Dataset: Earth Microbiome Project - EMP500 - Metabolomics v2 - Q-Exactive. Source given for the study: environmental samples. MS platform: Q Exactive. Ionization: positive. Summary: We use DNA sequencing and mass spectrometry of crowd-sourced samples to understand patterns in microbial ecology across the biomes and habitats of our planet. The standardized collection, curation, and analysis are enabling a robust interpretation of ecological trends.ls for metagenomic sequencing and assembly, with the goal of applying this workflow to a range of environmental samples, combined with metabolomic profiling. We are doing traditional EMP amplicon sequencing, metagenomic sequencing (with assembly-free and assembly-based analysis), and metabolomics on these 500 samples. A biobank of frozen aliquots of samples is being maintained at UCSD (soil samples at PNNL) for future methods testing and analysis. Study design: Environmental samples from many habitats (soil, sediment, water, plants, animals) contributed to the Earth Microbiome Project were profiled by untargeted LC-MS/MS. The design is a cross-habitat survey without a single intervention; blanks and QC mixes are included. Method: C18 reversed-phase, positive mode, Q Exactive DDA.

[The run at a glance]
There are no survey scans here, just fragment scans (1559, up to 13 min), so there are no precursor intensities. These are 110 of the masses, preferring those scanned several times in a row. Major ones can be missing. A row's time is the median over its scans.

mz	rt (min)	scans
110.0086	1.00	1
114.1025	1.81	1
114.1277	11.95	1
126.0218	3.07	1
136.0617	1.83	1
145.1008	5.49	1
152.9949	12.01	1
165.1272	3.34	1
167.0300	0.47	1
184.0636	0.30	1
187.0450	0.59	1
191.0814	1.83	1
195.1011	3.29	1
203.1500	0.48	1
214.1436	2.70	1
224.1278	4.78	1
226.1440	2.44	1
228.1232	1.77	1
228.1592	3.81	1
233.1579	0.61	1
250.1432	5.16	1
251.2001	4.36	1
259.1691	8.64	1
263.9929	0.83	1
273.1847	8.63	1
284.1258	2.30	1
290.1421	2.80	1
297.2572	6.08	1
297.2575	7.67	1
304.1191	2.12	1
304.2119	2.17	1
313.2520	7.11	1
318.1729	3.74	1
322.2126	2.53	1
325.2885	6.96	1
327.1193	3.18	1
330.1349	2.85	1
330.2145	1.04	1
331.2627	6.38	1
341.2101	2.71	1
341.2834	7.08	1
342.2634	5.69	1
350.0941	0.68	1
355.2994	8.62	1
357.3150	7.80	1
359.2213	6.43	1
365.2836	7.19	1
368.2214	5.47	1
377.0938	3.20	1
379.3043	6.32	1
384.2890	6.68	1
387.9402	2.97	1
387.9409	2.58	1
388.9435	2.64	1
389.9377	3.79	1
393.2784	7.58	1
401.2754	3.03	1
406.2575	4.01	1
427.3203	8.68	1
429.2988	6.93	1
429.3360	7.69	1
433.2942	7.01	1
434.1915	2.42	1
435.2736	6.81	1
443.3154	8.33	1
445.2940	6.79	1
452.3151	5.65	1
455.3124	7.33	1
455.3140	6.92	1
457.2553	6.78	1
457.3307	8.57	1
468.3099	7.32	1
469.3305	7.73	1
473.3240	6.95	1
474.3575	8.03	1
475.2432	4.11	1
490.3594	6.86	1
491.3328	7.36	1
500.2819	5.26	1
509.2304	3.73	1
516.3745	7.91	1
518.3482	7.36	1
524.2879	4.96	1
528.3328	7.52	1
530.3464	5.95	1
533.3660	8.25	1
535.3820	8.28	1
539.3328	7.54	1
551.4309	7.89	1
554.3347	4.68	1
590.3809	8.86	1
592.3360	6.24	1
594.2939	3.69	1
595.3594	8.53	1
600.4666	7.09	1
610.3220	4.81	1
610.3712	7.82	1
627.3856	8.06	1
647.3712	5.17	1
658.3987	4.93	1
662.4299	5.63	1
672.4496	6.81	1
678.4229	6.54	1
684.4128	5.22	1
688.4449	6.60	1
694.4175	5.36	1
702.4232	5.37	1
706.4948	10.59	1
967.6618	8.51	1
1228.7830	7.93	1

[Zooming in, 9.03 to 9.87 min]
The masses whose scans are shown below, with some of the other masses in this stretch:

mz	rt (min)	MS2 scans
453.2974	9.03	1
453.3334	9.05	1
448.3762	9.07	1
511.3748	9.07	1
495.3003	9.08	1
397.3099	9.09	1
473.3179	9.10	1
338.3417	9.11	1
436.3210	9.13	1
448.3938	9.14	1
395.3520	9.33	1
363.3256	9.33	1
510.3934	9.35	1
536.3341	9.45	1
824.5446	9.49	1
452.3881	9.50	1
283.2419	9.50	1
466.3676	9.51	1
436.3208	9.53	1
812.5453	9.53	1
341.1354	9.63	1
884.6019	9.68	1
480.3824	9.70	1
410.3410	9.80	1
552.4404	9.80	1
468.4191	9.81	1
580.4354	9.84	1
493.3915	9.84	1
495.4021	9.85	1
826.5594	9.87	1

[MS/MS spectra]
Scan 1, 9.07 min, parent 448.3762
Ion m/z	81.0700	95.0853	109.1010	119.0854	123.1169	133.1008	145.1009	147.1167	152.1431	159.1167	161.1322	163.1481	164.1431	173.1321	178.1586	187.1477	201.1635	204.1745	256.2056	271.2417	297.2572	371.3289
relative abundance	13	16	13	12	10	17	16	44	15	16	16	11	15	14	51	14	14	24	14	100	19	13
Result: By mass alone: 173.1321 C13H17+, 164.1431 C11H18N+, 163.1481 C12H19+, 161.1322 C12H17+, 159.1167 C12H15+, 152.1431 C10H18N+, 147.1167 C11H15+, 145.1009 C11H13+, 119.0854 C9H11+, 109.1010 C8H13+, 95.0853 C7H11+, 81.0700 C6H9+. No confident formula. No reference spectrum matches.

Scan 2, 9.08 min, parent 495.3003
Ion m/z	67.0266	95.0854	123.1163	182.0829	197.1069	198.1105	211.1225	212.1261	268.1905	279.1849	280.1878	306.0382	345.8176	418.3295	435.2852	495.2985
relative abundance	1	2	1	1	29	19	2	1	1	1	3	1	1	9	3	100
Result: The ion is C29H45NaO3P+. This ion alone may not settle the call.

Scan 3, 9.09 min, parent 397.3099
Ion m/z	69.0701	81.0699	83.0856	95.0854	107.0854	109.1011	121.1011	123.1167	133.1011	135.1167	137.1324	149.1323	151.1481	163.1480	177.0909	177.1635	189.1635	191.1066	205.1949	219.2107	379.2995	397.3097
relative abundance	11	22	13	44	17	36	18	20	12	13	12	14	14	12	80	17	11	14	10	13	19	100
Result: The ion is C27H41O2+. Estimated probability 1.00. Class: Prenol lipids.
Peaks: 397.3097: C27H41O2+ (precursor) | 379.2995: C27H39O+ loss of H2O | 219.2107: C16H27+ | 205.1949: C15H25+ | 191.1066: C12H15O2+ | 189.1635: C14H21+ | 177.1635: C13H21+ | 177.0909: C11H13O2+ | 163.1480: C12H19+ | 151.1481: C11H19+ | 149.1323: C11H17+ | 137.1324: C10H17+ | 109.1011: C8H13+ | 107.0854: C8H11+ | 95.0854: C7H11+ | 83.0856: C6H11+ | 81.0699: C6H9+ | 69.0701: C5H9+

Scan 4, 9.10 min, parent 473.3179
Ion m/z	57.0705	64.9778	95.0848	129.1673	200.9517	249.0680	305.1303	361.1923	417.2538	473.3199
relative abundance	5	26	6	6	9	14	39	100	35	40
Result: Ion C29H46O3P+, likely [M+H]+ of C29H45O3P; structure open. Estimated probability 0.90. Class: Benzene and substituted derivatives.
Peaks: 473.3199: C29H46O3P+ (precursor) | 417.2538: C25H38O3P+ loss of C4H8 | 361.1923: C21H30O3P+ | 305.1303: C17H22O3P+ | 249.0680: C13H14O3P+ | 95.0848: C7H11+ | 57.0705: C4H9+
Chance of each structure for C29H45O3P [M+H]+: CC(C)(C)c1ccc(OP(C)(=O)Oc2ccc(C(C)(C)C)cc2C(C)(C)C)c(C(C)(C)C)c1: 0.25 | bis(2,4-ditert-butylphenyl) methyl phosphite, COP(Oc1ccc(C(C)(C)C)cc1C(C)(C)C)Oc1ccc(C(C)(C)C)cc1C(C)(C)C: 0.14 | Cc1cc(C(C)(C)C)c(OP(O)Oc2ccc(C(C)(C)C)cc2C(C)(C)C)c(C(C)(C)C)c1: 0.11 | other: 0.50

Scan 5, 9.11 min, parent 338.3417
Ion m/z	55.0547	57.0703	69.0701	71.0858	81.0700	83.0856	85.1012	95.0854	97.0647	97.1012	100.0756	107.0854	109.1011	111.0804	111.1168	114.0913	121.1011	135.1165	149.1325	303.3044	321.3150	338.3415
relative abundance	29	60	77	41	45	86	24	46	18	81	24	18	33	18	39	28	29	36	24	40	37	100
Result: Ion C22H44NO+, likely [M+H]+ of C22H43NO; structure open. Estimated probability 0.95. Class: Fatty Acyls.
Peaks: 338.3415: C22H44NO+ (precursor) | 321.3150: C22H41O+ loss of NH3 | 303.3044: C22H39+ loss of H2O + NH3 | 149.1325: C11H17+ | 114.0913: C6H12NO+ | 111.1168: C8H15+ | 111.0804: C7H11O+ | 109.1011: C8H13+ | 107.0854: C8H11+ | 100.0756: C5H10NO+ | 97.1012: C7H13+ | 97.0647: C6H9O+ | 95.0854: C7H11+ | 85.1012: C6H13+ | 83.0856: C6H11+ | 81.0700: C6H9+ | 71.0858: C5H11+ | 69.0701: C5H9+ | 57.0703: C4H9+ | 55.0547: C4H7+

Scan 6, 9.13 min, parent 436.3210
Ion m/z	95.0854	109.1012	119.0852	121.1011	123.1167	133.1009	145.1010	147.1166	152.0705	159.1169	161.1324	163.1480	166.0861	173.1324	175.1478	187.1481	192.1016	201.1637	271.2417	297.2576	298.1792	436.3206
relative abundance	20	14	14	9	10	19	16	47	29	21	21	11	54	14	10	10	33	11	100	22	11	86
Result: Formula only (level 4): C29H41NO2, [M+H]+.
Peaks: 436.3206: C29H42NO2+ (precursor) | 298.1792: C19H24NO2+ | 297.2576: C22H33+ | 271.2417: C20H31+ | 201.1637: C15H21+ | 192.1016: C11H14NO2+ | 187.1481: C14H19+ | 175.1478: C13H19+ | 173.1324: C13H17+ | 166.0861: C9H12NO2+ | 163.1480: C12H19+ | 161.1324: C12H17+ | 159.1169: C12H15+ | 152.0705: C8H10NO2+ | 147.1166: C11H15+ | 145.1010: C11H13+ | 119.0852: C9H11+ | 109.1012: C8H13+ | 95.0854: C7H11+

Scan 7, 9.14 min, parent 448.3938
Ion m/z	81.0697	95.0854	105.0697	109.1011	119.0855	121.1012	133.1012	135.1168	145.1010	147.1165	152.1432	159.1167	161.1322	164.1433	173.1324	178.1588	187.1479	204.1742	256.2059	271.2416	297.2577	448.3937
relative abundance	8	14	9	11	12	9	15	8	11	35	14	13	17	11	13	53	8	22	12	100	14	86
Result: Ion formula probably C32H50N+. This ion alone may not settle the call. Estimated probability 0.87.
Peaks: 448.3937: C32H50N+ (precursor) | 297.2577: C22H33+ | 271.2416: C20H31+ | 256.2059: C18H26N+ | 204.1742: C14H22N+ | 187.1479: C14H19+ | 178.1588: C12H20N+ | 173.1324: C13H17+ | 164.1433: C11H18N+ | 161.1322: C12H17+ | 159.1167: C12H15+ | 152.1432: C10H18N+ | 147.1165: C11H15+ | 145.1010: C11H13+ | 119.0855: C9H11+ | 109.1011: C8H13+ | 105.0697: C8H9+ | 95.0854: C7H11+ | 81.0697: C6H9+

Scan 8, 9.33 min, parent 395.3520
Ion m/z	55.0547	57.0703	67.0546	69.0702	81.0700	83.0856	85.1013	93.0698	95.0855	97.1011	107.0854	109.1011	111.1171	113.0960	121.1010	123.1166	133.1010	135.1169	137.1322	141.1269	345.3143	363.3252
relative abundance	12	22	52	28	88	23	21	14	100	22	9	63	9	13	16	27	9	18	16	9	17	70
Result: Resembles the [M+H-H2O]+ spectrum of MG 18:1 (m/z 339.2894); the precursor differs by +C4H8. That gives C25H47O3+. Likely change: C4H8 more (longer chain). Treat the relationship as a lead only.
Peaks: 141.1269: C9H17O+ | 137.1322: C10H17+ | 113.0960: C7H13O+ | 111.1171: C8H15+ | 109.1011: C8H13+ | 107.0854: C8H11+ | 97.1011: C7H13+ | 95.0855: C7H11+ | 93.0698: C7H9+ | 85.1013: C6H13+ | 83.0856: C6H11+ | 81.0700: C6H9+ | 69.0702: C5H9+ | 67.0546: C5H7+ | 57.0703: C4H9+ | 55.0547: C4H7+

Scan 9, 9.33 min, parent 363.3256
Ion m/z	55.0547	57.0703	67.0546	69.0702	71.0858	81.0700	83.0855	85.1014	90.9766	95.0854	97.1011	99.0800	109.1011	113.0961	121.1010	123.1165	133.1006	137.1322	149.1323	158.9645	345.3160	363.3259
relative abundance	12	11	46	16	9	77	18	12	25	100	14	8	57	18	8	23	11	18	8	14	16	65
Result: The ion is C24H43O2+. Estimated probability 0.94.
Peaks: 363.3259: C24H43O2+ (precursor) | 345.3160: C24H41O+ loss of H2O | 149.1323: C11H17+ | 137.1322: C10H17+ | 113.0961: C7H13O+ | 109.1011: C8H13+ | 99.0800: C6H11O+ | 97.1011: C7H13+ | 95.0854: C7H11+ | 85.1014: C6H13+ | 83.0855: C6H11+ | 81.0700: C6H9+ | 71.0858: C5H11+ | 69.0702: C5H9+ | 67.0546: C5H7+ | 57.0703: C4H9+ | 55.0547: C4H7+

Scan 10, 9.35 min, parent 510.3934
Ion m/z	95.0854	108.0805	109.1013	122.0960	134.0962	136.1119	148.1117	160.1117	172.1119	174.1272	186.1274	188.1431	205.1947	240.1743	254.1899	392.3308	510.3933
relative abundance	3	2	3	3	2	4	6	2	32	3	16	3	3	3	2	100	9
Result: The ion is C33H52NO3+. Estimated probability 0.93.
Peaks: 510.3933: C33H52NO3+ (precursor) | 392.3308: C28H42N+ | 186.1274: C13H16N+ | 172.1119: C12H14N+ | 148.1117: C10H14N+

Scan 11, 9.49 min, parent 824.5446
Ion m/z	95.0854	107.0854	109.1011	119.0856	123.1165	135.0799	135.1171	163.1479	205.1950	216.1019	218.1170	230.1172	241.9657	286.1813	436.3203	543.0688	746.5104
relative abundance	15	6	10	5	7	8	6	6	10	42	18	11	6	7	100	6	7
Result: By mass alone: 163.1479 C12H19+, 109.1011 C8H13+, 107.0854 C8H11+, 95.0854 C7H11+. No confident formula. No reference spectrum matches.

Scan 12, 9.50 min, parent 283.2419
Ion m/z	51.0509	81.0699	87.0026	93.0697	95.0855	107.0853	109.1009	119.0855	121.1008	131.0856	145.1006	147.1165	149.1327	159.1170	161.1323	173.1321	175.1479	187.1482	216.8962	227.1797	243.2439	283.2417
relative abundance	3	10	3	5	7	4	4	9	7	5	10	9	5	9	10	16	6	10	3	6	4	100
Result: The ion is C21H31+. Estimated probability 0.95.
Peaks: 283.2417: C21H31+ (precursor) | 227.1797: C17H23+ loss of C4H8 | 187.1482: C14H19+ loss of C7H12 | 175.1479: C13H19+ | 173.1321: C13H17+ | 161.1323: C12H17+ | 159.1170: C12H15+ | 149.1327: C11H17+ | 147.1165: C11H15+ | 145.1006: C11H13+ | 131.0856: C10H11+ | 119.0855: C9H11+ | 109.1009: C8H13+ | 107.0853: C8H11+ | 95.0855: C7H11+ | 93.0697: C7H9+ | 81.0699: C6H9+
Chance of each structure for C21H34O2 [M+H-2H2O]+: C=CC1CCC2C3C(O)CC4CC(O)CCC4(C)C3CCC12C: 0.15 | C=CC1CCC2C3CCC4CC(O)CCC4(C)C3CC(O)C12C: 0.09 | other: 0.76

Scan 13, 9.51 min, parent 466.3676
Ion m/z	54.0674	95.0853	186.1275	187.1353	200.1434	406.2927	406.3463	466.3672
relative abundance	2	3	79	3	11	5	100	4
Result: The ion is C31H48NO2+. Estimated probability 0.97.
Peaks: 466.3672: C31H48NO2+ (precursor) | 406.3463: C29H44N+ loss of C2H4O2 | 200.1434: C14H18N+ | 186.1275: C13H16N+

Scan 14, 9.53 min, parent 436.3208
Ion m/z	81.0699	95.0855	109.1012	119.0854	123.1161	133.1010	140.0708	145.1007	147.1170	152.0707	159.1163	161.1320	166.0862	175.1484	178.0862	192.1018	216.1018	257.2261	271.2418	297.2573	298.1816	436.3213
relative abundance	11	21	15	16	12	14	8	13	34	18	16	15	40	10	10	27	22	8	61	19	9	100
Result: Formula candidates: C29H42NO2+ 0.89. If C29H42NO2+: assigned product ions: 297.2573 C22H33+, 271.2418 C20H31+, 257.2261 C19H29+, 216.1018 C13H14NO2+, 192.1018 C11H14NO2+, 178.0862 C10H12NO2+, 175.1484 C13H19+, 166.0862 C9H12NO2+, 161.1320 C12H17+, 159.1163 C12H15+, 152.0707 C8H10NO2+, 147.1170 C11H15+, 145.1007 C11H13+, 140.0708 C7H10NO2+, 119.0854 C9H11+, 109.1012 C8H13+, 95.0855 C7H11+, 81.0699 C6H9+. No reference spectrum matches.

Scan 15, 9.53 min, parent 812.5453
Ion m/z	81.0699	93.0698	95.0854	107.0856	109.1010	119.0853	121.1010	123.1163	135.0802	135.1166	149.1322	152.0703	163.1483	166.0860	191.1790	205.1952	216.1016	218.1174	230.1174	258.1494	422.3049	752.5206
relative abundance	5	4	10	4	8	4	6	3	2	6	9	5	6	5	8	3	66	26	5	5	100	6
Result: By mass alone: 163.1483 C12H19+, 152.0703 C8H10NO2+, 149.1322 C11H17+, 109.1010 C8H13+, 95.0854 C7H11+. No confident formula. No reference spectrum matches.

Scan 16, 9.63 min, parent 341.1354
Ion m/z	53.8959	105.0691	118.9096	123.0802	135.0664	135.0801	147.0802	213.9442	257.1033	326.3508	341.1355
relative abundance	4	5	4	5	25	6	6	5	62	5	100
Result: Ion formula probably C16H17N6O3+. A better scan would help confirm this. Estimated probability 0.71.
Peaks: 341.1355: C16H17N6O3+ (precursor) | 257.1033: C13H13N4O2+ loss of C3H4N2O | 147.0802: C10H11O+ | 135.0801: C9H11O+ | 135.0664: C6H7N4+ | 123.0802: C8H11O+ | 105.0691: C8H9+
Chance of each structure for C16H16N6O3 [M+H]+: clathridimine, CN1C(=N)NC(=Nc2nc(Cc3ccc4c(c3)OCO4)cn2C)C1=O: 0.16 | Cc1noc(CNc2ncc(Cc3ccc4c(c3)OCO4)c(N)n2)n1 (in silico): 0.03 | other: 0.81

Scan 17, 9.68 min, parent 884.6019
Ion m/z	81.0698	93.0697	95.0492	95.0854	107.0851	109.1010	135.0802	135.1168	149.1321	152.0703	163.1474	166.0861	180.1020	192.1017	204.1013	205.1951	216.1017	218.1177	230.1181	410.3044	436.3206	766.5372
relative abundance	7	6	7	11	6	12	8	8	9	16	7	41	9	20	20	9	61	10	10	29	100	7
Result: By mass alone: 163.1474 C12H19+, 152.0703 C8H10NO2+, 149.1321 C11H17+, 135.0802 C9H11O+, 109.1010 C8H13+, 107.0851 C8H11+, 95.0854 C7H11+, 95.0492 C6H7O+, 93.0697 C7H9+, 81.0698 C6H9+. No confident formula. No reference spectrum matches.

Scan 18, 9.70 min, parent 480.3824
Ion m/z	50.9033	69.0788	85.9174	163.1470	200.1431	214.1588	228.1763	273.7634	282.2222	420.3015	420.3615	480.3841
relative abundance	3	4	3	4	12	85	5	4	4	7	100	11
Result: Ion formula probably C32H50NO2+. Estimated probability 0.83.
Peaks: 480.3841: C32H50NO2+ (precursor) | 420.3615: C30H46N+ loss of C2H4O2 | 282.2222: C20H28N+ | 214.1588: C15H20N+ | 200.1431: C14H18N+

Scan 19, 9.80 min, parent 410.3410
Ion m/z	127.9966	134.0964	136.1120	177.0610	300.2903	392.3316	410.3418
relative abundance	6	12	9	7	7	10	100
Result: Ion formula probably C28H44NO+. Estimated probability 0.83.
Peaks: 410.3418: C28H44NO+ (precursor) | 392.3316: C28H42N+ loss of H2O | 136.1120: C9H14N+ | 134.0964: C9H12N+
Chance of each structure for C28H43NO [M+H]+: CC(C)(C)c1ccc(C(C)(C)CCC(C)(C)c2ccc(C(C)(C)C)nc2)c(CO)c1: 0.12 | CC(CCc1cccnc1)C1CCC2C3CCC4CC(O)CCC4(C)C3CCC12C: 0.08 | CC(C)(C)CC(C)(C)c1ccc(Nc2ccc(C(C)(C)CC(C)(C)CO)cc2)cc1 (in silico): 0.07 | other: 0.73

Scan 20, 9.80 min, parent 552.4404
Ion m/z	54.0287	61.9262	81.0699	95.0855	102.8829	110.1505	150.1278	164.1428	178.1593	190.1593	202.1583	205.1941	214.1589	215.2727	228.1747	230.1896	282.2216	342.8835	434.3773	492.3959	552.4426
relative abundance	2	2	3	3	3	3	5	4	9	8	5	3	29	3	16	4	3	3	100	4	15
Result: Ion formula probably C36H58NO3+. Estimated probability 0.79.
Peaks: 552.4426: C36H58NO3+ (precursor) | 434.3773: C31H48N+ | 228.1747: C16H22N+ | 214.1589: C15H20N+ | 202.1583: C14H20N+ | 190.1593: C13H20N+ | 178.1593: C12H20N+ | 150.1278: C10H16N+

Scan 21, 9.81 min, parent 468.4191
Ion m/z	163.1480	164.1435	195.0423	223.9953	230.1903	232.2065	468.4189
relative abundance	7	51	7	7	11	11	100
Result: Ion formula probably C32H54NO+. Estimated probability 0.68.
Peaks: 468.4189: C32H54NO+ (precursor) | 232.2065: C16H26N+ | 230.1903: C16H24N+ | 164.1435: C11H18N+ | 163.1480: C12H19+

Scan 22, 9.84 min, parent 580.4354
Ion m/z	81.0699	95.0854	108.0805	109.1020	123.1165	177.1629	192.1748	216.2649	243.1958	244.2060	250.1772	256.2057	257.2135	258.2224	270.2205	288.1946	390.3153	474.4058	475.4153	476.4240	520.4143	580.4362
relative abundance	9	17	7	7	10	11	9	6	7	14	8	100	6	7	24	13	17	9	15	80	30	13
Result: Mass differences fit C2H4O2 to 520.4143. Formula candidates: C37H58NO4+ 0.84. If C37H58NO4+: fragment formulas: 520.4143 C35H54NO2+, 476.4240 C34H54N+, 475.4153 C31H55O3+, 390.3153 C28H40N+, 288.1946 C18H26NO2+, 270.2205 C19H28N+, 256.2057 C18H26N+, 244.2060 C17H26N+, 243.1958 C14H27O3+, 192.1748 C13H22N+, 177.1629 C13H21+, 109.1020 C8H13+, 108.0805 C7H10N+, 95.0854 C7H11+, 81.0699 C6H9+. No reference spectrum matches.

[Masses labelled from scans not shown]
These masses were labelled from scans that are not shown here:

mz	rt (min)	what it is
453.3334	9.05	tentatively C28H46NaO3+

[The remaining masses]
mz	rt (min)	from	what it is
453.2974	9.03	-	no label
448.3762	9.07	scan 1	no label
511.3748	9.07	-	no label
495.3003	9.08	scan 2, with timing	probably [M+Na]+ of the molecule that gives 473.3179 (C29H45O3P)
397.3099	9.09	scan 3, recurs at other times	C27H41O2+ (perhaps background, or a peak's tail)
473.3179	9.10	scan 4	probably C29H45O3P [M+H]+
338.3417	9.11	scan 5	probably C22H43NO [M+H]+
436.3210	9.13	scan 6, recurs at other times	probably C29H41NO2 [M+H]+ (perhaps background, or a peak's tail)
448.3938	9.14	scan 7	tentatively C32H50N+
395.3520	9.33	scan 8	C25H47O3+
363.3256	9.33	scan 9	C24H43O2+
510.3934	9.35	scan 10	C33H52NO3+
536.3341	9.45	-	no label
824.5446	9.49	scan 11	no label
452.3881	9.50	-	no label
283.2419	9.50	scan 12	C21H31+
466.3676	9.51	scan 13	C31H48NO2+
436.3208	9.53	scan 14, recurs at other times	no label (perhaps background, or a peak's tail)
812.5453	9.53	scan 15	no label
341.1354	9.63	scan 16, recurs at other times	tentatively C16H17N6O3+ (perhaps background, or a peak's tail)
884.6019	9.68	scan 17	no label
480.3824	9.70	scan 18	tentatively C32H50NO2+
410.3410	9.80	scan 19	tentatively C28H44NO+
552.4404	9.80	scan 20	tentatively C36H58NO3+
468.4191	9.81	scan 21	tentatively C32H54NO+
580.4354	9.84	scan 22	no label
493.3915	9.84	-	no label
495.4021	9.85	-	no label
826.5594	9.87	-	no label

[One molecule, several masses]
- At 9.10 min, 2 masses probably come from one molecule, C29H45O3P: 473.3179 [M+H]+ and 495.3003 [M+Na]+.